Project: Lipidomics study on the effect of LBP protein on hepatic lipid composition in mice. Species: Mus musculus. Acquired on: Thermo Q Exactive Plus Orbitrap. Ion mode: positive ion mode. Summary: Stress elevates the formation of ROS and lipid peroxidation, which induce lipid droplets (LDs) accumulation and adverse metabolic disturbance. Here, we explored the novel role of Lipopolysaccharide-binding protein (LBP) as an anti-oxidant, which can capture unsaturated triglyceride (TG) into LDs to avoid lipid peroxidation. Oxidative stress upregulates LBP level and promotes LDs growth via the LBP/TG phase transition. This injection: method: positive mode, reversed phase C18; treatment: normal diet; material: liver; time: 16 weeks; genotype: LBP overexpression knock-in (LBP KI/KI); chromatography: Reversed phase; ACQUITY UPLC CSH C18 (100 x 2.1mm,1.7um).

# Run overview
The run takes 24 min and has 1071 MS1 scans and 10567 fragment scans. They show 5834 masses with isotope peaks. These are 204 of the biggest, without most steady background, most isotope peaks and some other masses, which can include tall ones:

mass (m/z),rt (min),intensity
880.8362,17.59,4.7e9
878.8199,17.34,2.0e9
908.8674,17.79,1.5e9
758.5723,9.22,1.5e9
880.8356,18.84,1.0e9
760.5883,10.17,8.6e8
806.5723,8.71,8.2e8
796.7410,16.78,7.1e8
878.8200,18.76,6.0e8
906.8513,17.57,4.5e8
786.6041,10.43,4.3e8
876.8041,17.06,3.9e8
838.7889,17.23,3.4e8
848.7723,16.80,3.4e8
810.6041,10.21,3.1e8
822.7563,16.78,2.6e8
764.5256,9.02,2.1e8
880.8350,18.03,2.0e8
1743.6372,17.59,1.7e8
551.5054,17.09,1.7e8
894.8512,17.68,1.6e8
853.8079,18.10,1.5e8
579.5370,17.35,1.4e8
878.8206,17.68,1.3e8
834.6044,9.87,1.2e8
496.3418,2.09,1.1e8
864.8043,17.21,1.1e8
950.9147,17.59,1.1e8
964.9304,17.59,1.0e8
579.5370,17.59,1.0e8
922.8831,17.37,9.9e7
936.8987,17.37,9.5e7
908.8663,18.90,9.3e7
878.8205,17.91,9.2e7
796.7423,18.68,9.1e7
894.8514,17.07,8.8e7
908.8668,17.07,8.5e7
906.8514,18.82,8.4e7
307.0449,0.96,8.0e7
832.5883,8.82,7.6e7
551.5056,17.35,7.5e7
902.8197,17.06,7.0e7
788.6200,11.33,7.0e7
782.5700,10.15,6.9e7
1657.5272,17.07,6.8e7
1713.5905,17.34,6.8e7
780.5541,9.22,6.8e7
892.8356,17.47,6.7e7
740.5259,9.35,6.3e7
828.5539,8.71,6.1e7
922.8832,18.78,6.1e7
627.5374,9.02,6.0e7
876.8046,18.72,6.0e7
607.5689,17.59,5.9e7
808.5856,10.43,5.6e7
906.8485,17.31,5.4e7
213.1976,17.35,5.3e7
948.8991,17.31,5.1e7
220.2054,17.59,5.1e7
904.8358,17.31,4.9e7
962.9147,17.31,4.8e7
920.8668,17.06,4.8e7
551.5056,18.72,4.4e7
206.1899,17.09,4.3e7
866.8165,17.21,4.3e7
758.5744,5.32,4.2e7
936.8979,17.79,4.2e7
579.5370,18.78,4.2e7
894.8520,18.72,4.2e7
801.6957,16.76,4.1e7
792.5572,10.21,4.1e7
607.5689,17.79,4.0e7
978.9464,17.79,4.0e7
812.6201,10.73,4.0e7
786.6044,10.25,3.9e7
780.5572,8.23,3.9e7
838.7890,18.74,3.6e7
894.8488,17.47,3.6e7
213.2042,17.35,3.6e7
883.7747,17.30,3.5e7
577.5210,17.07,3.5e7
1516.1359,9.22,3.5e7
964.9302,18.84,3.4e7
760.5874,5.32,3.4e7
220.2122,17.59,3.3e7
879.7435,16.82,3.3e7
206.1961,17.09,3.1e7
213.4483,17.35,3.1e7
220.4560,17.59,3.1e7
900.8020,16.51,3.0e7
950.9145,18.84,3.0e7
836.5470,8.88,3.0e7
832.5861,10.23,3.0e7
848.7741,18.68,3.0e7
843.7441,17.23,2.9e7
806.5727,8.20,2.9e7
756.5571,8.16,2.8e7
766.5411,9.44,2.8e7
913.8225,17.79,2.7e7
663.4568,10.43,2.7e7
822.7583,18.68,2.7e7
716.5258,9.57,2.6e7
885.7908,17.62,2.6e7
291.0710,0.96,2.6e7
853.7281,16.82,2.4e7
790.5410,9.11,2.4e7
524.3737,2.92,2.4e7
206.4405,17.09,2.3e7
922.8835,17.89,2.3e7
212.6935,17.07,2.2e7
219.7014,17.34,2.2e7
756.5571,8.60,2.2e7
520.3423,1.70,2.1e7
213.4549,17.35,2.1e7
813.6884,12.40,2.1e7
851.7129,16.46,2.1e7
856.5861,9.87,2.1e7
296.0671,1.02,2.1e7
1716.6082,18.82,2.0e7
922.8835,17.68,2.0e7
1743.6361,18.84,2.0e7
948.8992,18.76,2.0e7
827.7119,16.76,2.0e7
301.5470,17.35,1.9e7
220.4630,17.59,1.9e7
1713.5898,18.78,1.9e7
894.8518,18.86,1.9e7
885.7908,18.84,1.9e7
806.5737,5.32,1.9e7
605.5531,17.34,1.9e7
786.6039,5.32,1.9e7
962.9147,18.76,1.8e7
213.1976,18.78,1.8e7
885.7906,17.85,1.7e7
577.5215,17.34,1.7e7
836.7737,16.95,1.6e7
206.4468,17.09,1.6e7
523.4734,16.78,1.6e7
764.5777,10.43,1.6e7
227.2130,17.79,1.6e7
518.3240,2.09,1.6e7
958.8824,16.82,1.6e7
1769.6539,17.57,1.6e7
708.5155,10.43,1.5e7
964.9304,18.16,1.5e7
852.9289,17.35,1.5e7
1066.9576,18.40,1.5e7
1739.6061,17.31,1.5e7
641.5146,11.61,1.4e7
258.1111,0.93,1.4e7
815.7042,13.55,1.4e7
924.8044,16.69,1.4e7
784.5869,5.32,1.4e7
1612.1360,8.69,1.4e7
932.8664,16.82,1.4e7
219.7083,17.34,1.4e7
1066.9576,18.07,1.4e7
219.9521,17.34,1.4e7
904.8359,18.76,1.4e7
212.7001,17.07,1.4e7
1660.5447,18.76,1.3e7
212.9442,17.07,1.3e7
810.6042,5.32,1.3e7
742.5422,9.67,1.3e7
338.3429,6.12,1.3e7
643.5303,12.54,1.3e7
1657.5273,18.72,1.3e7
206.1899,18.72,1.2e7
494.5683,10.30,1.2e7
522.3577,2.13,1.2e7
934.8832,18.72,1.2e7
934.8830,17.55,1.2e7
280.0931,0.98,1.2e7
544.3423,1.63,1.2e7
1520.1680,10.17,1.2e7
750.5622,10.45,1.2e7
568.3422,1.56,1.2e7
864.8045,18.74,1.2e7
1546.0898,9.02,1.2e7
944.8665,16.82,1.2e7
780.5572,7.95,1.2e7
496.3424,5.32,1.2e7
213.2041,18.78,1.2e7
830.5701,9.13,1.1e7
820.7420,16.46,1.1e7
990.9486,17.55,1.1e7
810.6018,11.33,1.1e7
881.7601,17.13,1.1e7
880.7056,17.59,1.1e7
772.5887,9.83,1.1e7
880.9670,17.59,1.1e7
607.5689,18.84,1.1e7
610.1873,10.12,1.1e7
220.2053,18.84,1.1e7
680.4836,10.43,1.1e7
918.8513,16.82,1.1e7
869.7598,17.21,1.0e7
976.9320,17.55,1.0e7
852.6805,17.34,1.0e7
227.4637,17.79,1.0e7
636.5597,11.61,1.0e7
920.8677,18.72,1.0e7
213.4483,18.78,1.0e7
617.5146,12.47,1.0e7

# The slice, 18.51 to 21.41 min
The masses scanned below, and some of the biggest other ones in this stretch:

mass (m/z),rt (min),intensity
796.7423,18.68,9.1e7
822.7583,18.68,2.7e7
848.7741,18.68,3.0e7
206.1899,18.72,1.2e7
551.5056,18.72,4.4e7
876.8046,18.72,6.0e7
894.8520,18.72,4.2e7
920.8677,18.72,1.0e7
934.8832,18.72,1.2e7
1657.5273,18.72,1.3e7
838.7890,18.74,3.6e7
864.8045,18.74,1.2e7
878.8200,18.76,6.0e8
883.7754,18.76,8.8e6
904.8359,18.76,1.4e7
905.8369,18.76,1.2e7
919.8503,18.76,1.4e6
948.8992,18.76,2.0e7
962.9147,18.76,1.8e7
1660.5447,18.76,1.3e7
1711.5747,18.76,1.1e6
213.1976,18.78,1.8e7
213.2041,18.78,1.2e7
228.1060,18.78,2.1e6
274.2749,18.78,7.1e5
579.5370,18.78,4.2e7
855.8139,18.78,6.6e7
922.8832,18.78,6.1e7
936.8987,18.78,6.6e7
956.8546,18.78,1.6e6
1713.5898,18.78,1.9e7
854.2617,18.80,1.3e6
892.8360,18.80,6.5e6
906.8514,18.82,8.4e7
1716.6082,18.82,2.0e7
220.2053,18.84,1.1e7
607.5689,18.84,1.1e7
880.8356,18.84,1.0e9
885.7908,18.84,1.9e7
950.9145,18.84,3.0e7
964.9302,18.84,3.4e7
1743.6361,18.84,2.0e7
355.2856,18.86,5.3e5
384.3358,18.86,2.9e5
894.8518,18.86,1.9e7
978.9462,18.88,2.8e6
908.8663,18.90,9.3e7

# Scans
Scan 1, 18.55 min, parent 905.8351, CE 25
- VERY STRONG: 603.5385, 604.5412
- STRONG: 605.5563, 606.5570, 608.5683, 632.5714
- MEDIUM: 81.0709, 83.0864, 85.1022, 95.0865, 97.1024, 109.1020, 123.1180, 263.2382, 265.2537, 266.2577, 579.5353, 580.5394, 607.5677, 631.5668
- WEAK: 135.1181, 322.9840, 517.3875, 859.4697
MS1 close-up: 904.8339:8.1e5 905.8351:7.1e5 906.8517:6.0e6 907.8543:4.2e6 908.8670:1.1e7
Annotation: Best ion formula, uncertain: C56H109N2O6+. This ion alone may not settle the call.

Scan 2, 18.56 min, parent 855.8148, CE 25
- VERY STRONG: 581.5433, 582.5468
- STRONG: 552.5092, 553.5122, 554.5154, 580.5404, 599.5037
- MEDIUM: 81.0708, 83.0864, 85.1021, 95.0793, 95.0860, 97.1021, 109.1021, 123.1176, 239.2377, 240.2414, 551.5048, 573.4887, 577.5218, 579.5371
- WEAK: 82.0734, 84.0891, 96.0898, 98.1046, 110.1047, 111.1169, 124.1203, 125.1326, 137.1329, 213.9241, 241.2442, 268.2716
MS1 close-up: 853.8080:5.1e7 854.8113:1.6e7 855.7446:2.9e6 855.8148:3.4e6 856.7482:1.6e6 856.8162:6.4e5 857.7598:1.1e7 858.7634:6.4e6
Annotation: By mass alone: 109.1021 C8H13+, 95.0860 C7H11+, 85.1021 C6H13+, 83.0864 C6H11+, 81.0708 C6H9+.

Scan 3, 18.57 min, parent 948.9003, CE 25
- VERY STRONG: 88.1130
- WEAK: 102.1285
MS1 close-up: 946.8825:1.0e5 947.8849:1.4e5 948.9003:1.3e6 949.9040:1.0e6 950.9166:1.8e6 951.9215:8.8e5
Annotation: Best ion formula, uncertain: C60H118NO6+.

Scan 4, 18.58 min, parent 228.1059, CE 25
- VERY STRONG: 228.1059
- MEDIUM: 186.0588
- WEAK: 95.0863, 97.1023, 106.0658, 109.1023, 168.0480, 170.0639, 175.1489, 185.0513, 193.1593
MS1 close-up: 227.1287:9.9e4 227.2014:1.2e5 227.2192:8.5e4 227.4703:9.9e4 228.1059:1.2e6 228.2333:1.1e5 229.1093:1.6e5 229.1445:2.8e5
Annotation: Mass differences fit C3H6 to 186.0588. By mass alone: 109.1023 C8H13+, 106.0658 C7H8N+, 97.1023 C7H13+, 95.0863 C7H11+.

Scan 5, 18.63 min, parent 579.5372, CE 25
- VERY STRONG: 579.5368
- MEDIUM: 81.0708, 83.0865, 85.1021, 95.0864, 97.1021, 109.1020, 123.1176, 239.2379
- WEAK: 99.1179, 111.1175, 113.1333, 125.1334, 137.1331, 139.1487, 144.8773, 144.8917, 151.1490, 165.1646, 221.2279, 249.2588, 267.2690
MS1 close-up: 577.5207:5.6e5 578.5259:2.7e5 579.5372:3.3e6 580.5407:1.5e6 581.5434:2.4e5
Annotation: Assigned product ions: 109.1020 C8H13+, 95.0864 C7H11+, 85.1021 C6H13+. C37H71O4+; most likely C37H72O5 as [M+H-H2O]+. No structure assigned.

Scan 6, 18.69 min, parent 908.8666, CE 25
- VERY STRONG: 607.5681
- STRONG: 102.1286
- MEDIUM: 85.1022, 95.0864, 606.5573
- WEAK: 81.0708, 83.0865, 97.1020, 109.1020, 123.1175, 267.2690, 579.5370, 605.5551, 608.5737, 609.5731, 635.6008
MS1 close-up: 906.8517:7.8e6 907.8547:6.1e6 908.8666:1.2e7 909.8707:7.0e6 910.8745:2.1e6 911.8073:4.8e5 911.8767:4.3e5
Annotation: Assigned product ions: 97.1020 C7H13+, 95.0864 C7H11+, 85.1022 C6H13+. Composition C57H114NO6+; not identified further.

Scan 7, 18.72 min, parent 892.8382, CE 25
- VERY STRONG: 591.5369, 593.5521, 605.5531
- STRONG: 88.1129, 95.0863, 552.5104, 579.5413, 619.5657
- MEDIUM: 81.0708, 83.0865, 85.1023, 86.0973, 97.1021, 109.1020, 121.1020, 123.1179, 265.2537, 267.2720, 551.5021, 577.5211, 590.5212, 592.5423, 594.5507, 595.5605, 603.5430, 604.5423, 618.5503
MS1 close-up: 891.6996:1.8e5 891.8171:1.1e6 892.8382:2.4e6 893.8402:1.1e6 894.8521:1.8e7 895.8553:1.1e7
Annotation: Assigned product ions: 579.5413 C37H71O4+, 95.0863 C7H11+, 81.0708 C6H9+. Composition C56H110NO6+; not identified further.

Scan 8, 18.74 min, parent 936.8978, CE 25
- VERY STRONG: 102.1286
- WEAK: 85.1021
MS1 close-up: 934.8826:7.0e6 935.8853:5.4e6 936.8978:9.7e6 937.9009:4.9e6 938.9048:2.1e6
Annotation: Best ion formula, uncertain: C59H118NO6+.

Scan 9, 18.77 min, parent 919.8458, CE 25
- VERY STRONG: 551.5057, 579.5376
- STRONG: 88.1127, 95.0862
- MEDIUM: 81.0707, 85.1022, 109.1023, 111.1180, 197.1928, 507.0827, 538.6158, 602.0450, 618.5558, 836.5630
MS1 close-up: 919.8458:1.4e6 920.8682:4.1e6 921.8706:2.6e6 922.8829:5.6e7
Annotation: By mass alone: 111.1180 C8H15+, 109.1023 C8H13+, 95.0862 C7H11+, 88.1127 C5H14N+, 81.0707 C6H9+.

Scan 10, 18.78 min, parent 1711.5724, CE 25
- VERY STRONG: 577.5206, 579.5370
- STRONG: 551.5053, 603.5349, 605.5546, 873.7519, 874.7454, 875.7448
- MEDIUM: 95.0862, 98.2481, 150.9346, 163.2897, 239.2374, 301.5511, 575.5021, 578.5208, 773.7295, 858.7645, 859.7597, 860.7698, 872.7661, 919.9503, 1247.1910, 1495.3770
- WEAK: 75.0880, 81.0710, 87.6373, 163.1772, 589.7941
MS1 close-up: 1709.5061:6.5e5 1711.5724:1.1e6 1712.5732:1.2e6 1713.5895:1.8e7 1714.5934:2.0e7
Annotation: Best ion formula, uncertain: C108H208NO12+. This ion alone may not settle the call. Some main peaks are unassigned, so the spectrum may be mixed.

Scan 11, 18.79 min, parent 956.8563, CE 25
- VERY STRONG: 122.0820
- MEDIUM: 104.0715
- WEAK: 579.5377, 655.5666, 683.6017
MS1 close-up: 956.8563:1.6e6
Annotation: By mass alone: 122.0820 C4H12NO3+, 104.0715 C4H10NO2+.

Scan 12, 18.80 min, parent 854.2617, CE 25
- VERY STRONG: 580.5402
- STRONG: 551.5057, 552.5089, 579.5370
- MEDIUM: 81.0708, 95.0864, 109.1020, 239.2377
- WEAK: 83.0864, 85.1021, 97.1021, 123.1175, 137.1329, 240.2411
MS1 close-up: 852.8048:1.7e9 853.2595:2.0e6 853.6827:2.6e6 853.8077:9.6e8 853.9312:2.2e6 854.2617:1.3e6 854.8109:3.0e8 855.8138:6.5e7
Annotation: By mass alone: 109.1020 C8H13+, 95.0864 C7H11+, 81.0708 C6H9+. The spectrum may be mixed.

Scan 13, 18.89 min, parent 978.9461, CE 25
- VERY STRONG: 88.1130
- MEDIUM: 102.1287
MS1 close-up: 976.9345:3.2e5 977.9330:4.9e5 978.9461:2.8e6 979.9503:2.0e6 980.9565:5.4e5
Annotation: Composition C62H124NO6+; not identified further.

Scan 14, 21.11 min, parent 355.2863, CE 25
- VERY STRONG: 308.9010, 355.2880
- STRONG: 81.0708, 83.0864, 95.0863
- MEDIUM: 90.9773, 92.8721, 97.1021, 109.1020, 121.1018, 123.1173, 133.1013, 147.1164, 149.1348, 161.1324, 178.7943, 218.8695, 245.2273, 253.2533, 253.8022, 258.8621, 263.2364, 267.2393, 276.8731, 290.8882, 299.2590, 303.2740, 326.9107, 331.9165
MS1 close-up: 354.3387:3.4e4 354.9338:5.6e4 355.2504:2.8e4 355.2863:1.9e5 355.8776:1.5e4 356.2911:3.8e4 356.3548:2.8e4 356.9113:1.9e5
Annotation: Best ion formula, uncertain: C21H39O4+. This ion alone may not settle the call.

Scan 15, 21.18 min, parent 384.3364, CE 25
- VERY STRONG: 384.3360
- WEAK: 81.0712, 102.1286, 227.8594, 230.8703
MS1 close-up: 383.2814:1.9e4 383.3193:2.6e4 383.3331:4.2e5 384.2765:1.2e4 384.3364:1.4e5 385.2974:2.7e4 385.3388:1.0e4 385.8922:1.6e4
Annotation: Composition C27H43O+; not identified further. What was isolated is the M+1 isotope of that ion.

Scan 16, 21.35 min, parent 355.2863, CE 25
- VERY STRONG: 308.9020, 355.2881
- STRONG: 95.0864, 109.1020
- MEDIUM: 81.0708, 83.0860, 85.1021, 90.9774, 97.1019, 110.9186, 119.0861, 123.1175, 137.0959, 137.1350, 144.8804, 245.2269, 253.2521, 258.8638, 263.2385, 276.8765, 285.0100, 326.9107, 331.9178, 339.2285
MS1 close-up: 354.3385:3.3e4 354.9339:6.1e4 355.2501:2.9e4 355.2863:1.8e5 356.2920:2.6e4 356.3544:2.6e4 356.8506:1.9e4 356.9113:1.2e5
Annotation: Best ion formula, uncertain: C21H39O4+. The call may need more than this one scan.

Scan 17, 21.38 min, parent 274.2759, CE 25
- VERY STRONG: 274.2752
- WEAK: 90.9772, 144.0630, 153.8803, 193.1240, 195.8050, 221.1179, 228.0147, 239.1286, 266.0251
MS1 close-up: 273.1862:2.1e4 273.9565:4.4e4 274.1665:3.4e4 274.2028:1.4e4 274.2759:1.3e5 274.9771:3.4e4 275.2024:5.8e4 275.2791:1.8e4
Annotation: Best ion formula, uncertain: C16H36NO2+. A better scan would help confirm this. The spectrum may be mixed.

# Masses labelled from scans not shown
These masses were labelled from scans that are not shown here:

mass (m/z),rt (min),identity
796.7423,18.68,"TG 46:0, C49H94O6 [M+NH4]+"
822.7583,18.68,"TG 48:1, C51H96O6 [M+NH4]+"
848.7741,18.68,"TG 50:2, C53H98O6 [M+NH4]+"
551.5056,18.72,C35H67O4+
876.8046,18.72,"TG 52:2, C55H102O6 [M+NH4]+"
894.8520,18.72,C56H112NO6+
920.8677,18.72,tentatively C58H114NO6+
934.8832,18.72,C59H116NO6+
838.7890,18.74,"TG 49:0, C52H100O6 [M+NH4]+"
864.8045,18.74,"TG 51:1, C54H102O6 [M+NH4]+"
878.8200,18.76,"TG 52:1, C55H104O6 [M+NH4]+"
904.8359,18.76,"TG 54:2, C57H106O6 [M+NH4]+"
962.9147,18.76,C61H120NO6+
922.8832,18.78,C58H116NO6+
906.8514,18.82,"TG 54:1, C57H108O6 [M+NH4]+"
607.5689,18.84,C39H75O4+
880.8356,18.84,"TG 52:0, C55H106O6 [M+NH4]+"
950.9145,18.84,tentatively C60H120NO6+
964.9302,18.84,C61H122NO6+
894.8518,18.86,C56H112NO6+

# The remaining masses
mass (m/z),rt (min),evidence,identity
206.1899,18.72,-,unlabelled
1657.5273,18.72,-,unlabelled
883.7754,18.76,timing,probably [M+Na]+ of the molecule that gives 878.8200 (TG 52:1)
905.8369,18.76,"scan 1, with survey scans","probably an isotope peak of 904.8359, and not the ion that its scan alone suggests"
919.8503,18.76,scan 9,unlabelled
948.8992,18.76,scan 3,tentatively C60H118NO6+
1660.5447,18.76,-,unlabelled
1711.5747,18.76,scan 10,tentatively C108H208NO12+ (the spectrum may be mixed)
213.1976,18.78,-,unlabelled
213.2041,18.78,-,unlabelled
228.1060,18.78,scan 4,unlabelled
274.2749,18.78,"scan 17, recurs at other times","tentatively C16H36NO2+ (the spectrum may be mixed) (perhaps background, or a peak's tail)"
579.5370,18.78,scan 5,probably C37H72O5 [M+H-H2O]+
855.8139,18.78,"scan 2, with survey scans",probably an isotope peak of 852.8047
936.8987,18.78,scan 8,tentatively C59H118NO6+
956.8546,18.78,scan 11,unlabelled
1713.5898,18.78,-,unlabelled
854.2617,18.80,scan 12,unlabelled
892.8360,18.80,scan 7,probably C56H110NO6+
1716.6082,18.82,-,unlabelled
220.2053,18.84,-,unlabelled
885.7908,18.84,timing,probably [M+Na]+ of the molecule that gives 880.8356 (TG 52:0)
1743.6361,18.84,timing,probably [2M+NH4]+ of the molecule that gives 880.8356 (TG 52:0)
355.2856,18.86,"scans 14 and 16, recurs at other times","tentatively C21H39O4+ (perhaps background, or a peak's tail)"
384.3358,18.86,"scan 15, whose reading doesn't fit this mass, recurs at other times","unlabelled (perhaps background, or a peak's tail)"
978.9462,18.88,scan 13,C62H124NO6+
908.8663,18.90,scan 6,probably C57H114NO6+

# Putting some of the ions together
- At 18.76 min, 2 masses probably come from one molecule, TG 52:1 (C55H104O6): 878.8200 [M+NH4]+ and 883.7754 [M+Na]+.
- At 18.84 min, 3 masses probably come from one molecule, TG 52:0 (C55H106O6): 880.8356 [M+NH4]+, 885.7908 [M+Na]+ and 1743.6361 [2M+NH4]+.